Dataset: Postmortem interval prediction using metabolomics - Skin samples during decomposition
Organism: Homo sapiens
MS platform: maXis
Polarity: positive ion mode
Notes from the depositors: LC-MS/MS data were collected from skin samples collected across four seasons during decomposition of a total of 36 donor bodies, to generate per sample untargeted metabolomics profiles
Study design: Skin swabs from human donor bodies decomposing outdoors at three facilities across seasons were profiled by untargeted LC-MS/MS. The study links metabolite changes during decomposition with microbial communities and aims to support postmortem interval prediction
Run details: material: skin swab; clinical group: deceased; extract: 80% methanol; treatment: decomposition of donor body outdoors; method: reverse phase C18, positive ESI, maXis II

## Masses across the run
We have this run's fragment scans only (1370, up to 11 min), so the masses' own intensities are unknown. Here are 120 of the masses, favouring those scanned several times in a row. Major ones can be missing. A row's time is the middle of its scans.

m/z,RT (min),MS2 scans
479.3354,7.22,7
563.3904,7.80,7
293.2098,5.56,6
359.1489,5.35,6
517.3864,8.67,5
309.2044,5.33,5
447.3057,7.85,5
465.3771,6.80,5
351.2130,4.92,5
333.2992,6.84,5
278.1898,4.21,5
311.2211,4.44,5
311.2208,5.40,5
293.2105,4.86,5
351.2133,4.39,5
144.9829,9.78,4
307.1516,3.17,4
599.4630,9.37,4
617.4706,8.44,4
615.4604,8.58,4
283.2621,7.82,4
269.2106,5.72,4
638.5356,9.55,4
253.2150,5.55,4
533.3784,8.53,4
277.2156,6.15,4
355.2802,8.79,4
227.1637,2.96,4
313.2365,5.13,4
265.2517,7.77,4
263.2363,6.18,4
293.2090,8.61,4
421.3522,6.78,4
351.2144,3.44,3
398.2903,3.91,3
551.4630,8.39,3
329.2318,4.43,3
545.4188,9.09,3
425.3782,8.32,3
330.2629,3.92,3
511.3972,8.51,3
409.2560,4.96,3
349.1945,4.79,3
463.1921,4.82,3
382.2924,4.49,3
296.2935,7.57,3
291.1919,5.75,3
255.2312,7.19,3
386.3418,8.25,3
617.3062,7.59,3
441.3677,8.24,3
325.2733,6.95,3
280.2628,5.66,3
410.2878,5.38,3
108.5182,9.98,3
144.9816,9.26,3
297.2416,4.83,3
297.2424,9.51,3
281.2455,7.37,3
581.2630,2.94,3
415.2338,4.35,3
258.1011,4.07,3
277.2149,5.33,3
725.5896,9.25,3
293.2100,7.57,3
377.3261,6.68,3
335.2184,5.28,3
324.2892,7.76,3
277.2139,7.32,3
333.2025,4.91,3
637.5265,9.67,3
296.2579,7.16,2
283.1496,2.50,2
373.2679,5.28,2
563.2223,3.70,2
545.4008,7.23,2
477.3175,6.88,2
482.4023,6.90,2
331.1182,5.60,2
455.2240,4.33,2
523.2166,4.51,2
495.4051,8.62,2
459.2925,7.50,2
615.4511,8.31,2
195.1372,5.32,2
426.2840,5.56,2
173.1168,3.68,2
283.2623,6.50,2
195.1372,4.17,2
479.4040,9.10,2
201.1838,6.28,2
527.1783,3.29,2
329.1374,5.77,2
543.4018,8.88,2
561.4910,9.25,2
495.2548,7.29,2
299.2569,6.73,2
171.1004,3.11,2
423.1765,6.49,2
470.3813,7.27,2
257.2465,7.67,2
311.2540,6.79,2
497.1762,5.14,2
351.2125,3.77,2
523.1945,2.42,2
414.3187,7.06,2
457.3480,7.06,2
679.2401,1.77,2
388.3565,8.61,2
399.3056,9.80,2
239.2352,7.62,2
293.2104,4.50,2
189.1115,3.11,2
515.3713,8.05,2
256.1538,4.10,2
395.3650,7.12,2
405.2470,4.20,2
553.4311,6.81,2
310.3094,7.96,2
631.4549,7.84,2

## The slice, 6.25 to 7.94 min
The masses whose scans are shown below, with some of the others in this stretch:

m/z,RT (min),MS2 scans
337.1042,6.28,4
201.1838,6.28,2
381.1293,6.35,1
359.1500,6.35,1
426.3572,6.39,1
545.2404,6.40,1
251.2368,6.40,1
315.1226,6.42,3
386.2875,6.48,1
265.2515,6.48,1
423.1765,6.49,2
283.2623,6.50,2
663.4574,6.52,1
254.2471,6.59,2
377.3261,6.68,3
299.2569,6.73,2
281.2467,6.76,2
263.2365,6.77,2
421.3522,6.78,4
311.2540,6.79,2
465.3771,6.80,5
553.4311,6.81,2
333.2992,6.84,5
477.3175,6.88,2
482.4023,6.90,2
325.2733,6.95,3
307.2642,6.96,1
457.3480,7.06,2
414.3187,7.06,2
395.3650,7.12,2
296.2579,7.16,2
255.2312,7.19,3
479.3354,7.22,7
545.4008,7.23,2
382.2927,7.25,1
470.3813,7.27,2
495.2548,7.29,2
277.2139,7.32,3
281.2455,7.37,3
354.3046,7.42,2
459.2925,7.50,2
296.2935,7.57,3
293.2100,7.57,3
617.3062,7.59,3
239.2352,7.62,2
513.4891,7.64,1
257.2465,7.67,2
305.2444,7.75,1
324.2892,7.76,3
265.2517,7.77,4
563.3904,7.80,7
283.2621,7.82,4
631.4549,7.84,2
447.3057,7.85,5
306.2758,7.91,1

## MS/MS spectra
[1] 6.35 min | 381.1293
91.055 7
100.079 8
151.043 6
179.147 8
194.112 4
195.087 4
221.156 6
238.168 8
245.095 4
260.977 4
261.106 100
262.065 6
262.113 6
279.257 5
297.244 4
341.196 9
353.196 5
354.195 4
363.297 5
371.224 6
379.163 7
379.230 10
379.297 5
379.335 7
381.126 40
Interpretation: Tentative composition C20H22NaO6+. A better scan would help confirm this. Some main peaks are unassigned, so the spectrum may be mixed.

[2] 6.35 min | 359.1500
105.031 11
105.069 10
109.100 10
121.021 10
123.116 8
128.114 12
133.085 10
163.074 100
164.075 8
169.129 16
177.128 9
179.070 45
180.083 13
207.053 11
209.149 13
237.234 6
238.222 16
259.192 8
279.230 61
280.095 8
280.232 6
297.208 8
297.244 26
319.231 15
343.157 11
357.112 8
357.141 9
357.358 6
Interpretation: The ion is C20H23O6+. A better scan would help confirm this. Some main peaks are unassigned, so the spectrum may be mixed.

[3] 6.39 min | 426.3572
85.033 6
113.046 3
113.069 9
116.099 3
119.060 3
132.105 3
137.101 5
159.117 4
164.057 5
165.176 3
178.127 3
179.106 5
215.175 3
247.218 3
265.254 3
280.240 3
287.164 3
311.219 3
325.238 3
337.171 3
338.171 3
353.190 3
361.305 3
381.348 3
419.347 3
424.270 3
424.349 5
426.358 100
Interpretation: Tentative composition C25H48NO4+. This spectrum alone may not be enough to confirm it.

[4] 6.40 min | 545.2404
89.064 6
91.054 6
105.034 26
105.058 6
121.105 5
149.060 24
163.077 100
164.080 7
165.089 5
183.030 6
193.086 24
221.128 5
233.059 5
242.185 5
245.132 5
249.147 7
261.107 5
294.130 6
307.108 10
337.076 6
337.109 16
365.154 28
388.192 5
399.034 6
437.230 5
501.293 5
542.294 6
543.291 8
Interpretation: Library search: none. Tentative formulas, best first: C32H34FN2O5+, score 0.65; C33H34N2NaO4+, score 0.33. The first would be C32H33FN2O5 as [M+H]+. Assuming C32H34FN2O5+: assigned product ions: 337.109 C20H17O5+, 261.107 C19H14F+, 183.030 C8H7O5+, 165.089 C5H13N2O4+.

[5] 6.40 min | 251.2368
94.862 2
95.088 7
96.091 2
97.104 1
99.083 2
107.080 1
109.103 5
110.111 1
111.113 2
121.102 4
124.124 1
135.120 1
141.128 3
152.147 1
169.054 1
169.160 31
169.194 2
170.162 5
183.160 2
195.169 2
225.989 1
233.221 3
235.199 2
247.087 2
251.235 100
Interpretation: The ion is C17H31O+. A better scan would help confirm this. Confidence 0.92.
Peaks: m/z 121.102 C9H13+ | m/z 141.128 C9H17O+ | m/z 169.160 C11H21O+ (loss of C6H10) | m/z 169.194 C12H25+ (loss of C5H6O) | m/z 251.235 C17H31O+ (precursor)

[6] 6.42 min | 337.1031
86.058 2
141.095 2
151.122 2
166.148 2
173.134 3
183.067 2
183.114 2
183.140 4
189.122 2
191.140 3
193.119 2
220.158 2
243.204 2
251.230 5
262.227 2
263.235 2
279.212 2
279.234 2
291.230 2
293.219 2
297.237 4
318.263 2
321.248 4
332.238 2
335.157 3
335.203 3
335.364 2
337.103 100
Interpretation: Tentative composition C18H18NaO5+. This ion alone may not settle the call.

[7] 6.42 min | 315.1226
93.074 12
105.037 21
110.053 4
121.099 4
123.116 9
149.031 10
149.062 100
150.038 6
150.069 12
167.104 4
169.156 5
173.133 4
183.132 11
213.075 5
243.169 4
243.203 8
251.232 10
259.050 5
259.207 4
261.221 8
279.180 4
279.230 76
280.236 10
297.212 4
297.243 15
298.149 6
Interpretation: Tentative composition C18H19O5+. Some main peaks are unassigned, so the spectrum may be mixed.

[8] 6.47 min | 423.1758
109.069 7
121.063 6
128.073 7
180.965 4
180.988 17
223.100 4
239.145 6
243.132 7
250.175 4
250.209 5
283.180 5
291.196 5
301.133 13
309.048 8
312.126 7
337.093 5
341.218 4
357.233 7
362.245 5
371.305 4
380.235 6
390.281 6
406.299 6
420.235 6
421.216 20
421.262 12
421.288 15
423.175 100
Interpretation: Tentative composition C23H28NaO6+. A better scan would help confirm this.

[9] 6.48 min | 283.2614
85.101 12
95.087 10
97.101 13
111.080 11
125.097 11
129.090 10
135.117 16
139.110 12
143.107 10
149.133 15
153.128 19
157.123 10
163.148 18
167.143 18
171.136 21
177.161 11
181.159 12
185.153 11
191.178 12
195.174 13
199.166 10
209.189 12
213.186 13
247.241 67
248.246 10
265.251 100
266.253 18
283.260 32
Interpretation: The ion is C18H35O2+. Confidence 1.00.
Peaks: m/z 85.101 C6H13+ | m/z 95.087 C7H11+ | m/z 97.101 C7H13+ | m/z 111.080 C7H11O+ | m/z 125.097 C8H13O+ | m/z 129.090 C7H13O2+ | m/z 135.117 C10H15+ | m/z 143.107 C8H15O2+ | m/z 149.133 C11H17+ | m/z 153.128 C10H17O+ | m/z 157.123 C9H17O2+ | m/z 167.143 C11H19O+ | m/z 181.159 C12H21O+ | m/z 185.153 C11H21O2+ (loss of C7H14) | m/z 195.174 C13H23O+ (loss of C5H12O) | m/z 209.189 C14H25O+ (loss of C4H10O) | m/z 213.186 C13H25O2+ (loss of C5H10) | m/z 247.241 C18H31+ (loss of 2 H2O) | m/z 265.251 C18H33O+ (loss of H2O) | m/z 283.260 C18H35O2+ (precursor)

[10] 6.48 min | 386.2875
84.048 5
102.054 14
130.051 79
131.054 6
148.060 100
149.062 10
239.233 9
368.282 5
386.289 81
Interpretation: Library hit: CCCCCCCCCCCCCCCC(=O)NC(CCC(=O)O)C(=O)O; C21H39NO5; [M+H]+. Branching and double-bond position are not determined by this spectrum.
Peaks: m/z 102.054 C4H8NO2+ | m/z 130.051 C5H8NO3+ | m/z 148.060 C5H10NO4+ | m/z 386.289 C21H40NO5+ (precursor)

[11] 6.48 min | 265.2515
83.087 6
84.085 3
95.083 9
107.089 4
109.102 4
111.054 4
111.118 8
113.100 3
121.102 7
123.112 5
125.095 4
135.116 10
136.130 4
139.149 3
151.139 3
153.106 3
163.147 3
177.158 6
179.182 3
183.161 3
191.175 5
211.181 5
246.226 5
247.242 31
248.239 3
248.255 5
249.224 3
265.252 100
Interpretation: The ion is C18H33O+. Confidence 0.99.
Peaks: m/z 83.087 C6H11+ | m/z 109.102 C8H13+ | m/z 111.118 C8H15+ | m/z 121.102 C9H13+ | m/z 125.095 C8H13O+ | m/z 135.116 C10H15+ | m/z 139.149 C10H19+ | m/z 163.147 C12H19+ | m/z 247.242 C18H31+ (loss of H2O) | m/z 249.224 C17H29O+ (loss of CH4) | m/z 265.252 C18H33O+ (precursor)

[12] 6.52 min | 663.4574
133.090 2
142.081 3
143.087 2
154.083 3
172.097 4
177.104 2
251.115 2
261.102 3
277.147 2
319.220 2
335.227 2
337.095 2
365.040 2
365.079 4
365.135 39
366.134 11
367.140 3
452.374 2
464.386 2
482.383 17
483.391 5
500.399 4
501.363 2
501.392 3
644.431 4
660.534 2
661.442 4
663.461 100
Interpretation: Tentative composition C33H68NaO11+. This ion alone may not settle the call.

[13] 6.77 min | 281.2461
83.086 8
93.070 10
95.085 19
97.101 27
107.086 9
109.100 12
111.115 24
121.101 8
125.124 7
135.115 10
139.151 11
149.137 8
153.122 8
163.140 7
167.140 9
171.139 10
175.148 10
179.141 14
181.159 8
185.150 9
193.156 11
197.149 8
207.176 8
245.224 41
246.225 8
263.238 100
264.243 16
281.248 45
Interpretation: The ion is C18H33O2+. Confidence 1.00.
Peaks: m/z 83.086 C6H11+ | m/z 93.070 C7H9+ | m/z 95.085 C7H11+ | m/z 97.101 C7H13+ | m/z 107.086 C8H11+ | m/z 109.100 C8H13+ | m/z 111.115 C8H15+ | m/z 121.101 C9H13+ | m/z 135.115 C10H15+ | m/z 171.139 C10H19O2+ | m/z 181.159 C12H21O+ | m/z 207.176 C14H23O+ (loss of C4H10O) | m/z 263.238 C18H31O+ (loss of H2O) | m/z 281.248 C18H33O2+ (precursor)

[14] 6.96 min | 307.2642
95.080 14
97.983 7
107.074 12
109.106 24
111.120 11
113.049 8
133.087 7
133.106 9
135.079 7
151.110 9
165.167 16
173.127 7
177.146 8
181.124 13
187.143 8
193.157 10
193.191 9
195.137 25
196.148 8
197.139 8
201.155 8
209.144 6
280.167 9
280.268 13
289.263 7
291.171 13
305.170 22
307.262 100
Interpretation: Tentative composition C20H35O2+. A better scan would help confirm this.

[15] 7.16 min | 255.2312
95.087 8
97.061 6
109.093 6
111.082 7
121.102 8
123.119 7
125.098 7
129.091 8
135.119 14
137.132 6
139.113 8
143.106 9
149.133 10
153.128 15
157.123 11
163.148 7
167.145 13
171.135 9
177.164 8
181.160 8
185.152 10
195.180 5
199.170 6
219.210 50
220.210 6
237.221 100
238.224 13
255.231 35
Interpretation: The ion is C16H31O2+. Confidence 1.00.
Peaks: m/z 95.087 C7H11+ | m/z 121.102 C9H13+ | m/z 129.091 C7H13O2+ | m/z 137.132 C10H17+ | m/z 139.113 C9H15O+ | m/z 143.106 C8H15O2+ | m/z 153.128 C10H17O+ | m/z 157.123 C9H17O2+ (loss of C7H14) | m/z 167.145 C11H19O+ (loss of C5H12O) | m/z 177.164 C13H21+ | m/z 181.160 C12H21O+ (loss of C4H10O) | m/z 185.152 C11H21O2+ (loss of C5H10) | m/z 199.170 C12H23O2+ (loss of C4H8) | m/z 219.210 C16H27+ (loss of 2 H2O) | m/z 237.221 C16H29O+ (loss of H2O) | m/z 255.231 C16H31O2+ (precursor)

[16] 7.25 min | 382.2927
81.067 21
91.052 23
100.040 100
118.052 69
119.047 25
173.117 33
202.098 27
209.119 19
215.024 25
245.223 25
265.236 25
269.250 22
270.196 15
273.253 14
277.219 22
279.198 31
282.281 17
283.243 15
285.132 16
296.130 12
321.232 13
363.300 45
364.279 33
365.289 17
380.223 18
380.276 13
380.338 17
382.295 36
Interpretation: Tentative composition C22H40NO4+.

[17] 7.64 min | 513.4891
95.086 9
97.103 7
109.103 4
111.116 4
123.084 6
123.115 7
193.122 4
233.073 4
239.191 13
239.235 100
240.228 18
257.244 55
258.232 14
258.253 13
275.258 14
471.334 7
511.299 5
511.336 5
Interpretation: The ion is C32H65O4+. Confidence 0.96.
Peaks: m/z 95.086 C7H11+ | m/z 97.103 C7H13+ | m/z 109.103 C8H13+ | m/z 111.116 C8H15+ | m/z 123.115 C9H15+ | m/z 239.235 C16H31O+ | m/z 275.258 C16H35O3+

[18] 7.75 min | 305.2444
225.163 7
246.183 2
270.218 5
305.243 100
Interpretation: The ion is C18H34NaO2+. This ion alone may not settle the call. Confidence 0.98.

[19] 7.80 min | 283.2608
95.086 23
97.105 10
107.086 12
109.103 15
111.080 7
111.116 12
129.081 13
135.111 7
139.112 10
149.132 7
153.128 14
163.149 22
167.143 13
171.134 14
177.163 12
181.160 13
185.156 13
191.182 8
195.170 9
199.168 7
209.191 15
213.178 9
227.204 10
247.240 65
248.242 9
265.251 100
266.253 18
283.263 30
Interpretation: The ion is C18H35O2+. Confidence 1.00.
Peaks: m/z 95.086 C7H11+ | m/z 107.086 C8H11+ | m/z 111.080 C7H11O+ | m/z 111.116 C8H15+ | m/z 139.112 C9H15O+ | m/z 149.132 C11H17+ | m/z 153.128 C10H17O+ | m/z 167.143 C11H19O+ | m/z 181.160 C12H21O+ | m/z 185.156 C11H21O2+ (loss of C7H14) | m/z 199.168 C12H23O2+ (loss of C6H12) | m/z 209.191 C14H25O+ (loss of C4H10O) | m/z 247.240 C18H31+ (loss of 2 H2O) | m/z 265.251 C18H33O+ (loss of H2O) | m/z 283.263 C18H35O2+ (precursor)

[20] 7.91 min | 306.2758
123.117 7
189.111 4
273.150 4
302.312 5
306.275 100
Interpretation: Tentative composition C18H37NNaO+. This ion alone may not settle the call.

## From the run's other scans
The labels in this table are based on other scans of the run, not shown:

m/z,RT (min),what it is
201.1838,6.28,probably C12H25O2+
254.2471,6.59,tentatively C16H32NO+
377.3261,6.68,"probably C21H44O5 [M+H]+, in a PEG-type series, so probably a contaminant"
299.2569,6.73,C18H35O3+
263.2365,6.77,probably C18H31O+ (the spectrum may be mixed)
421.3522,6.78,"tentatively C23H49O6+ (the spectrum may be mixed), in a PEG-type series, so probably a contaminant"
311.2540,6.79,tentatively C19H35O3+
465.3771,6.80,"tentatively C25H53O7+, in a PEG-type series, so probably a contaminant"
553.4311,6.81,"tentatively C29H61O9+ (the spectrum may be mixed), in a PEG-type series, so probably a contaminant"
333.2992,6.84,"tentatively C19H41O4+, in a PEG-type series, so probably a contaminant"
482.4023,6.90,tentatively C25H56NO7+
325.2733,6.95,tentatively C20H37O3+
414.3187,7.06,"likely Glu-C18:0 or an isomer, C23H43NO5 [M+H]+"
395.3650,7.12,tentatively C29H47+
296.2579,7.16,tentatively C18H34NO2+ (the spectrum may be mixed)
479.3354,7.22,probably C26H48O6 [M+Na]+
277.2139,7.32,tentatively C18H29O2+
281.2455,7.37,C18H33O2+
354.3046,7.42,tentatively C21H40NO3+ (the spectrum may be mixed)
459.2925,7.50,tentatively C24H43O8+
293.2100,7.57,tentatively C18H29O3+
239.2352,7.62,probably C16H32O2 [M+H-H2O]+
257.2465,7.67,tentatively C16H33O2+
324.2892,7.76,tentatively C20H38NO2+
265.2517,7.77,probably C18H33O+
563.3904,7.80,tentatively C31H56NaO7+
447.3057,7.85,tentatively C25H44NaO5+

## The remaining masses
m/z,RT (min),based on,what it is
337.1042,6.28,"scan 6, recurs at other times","tentatively C18H18NaO5+ (perhaps background, or a peak's tail)"
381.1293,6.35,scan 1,tentatively C20H22NaO6+ (the spectrum may be mixed)
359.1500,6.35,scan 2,probably C20H23O6+ (the spectrum may be mixed)
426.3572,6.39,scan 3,tentatively C25H48NO4+
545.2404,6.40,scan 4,unlabelled
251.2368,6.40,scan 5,probably C17H31O+
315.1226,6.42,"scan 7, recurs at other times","tentatively C18H19O5+ (the spectrum may be mixed) (perhaps background, or a peak's tail)"
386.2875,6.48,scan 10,"putatively CCCCCCCCCCCCCCCC(=O)NC(CCC(=O)O)C(=O)O or an isomer, C21H39NO5 [M+H]+"
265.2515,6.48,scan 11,C18H33O+
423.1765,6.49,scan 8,tentatively C23H28NaO6+
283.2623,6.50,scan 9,C18H35O2+
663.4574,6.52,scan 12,tentatively C33H68NaO11+
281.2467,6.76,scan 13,C18H33O2+
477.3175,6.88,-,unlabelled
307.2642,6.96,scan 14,tentatively C20H35O2+
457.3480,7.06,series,"likely a PEG-type polymer or detergent, one of a series 44.026 Da apart in neutral mass"
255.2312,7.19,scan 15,C16H31O2+
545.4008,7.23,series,"likely a PEG-type polymer or detergent, one of a series 44.026 Da apart in neutral mass"
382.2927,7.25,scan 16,tentatively C22H40NO4+
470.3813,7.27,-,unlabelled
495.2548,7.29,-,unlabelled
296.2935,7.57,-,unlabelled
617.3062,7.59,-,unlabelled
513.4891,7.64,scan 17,C32H65O4+
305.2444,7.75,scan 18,probably C18H34NaO2+
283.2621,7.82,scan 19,C18H35O2+
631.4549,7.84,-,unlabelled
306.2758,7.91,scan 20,tentatively C18H37NNaO+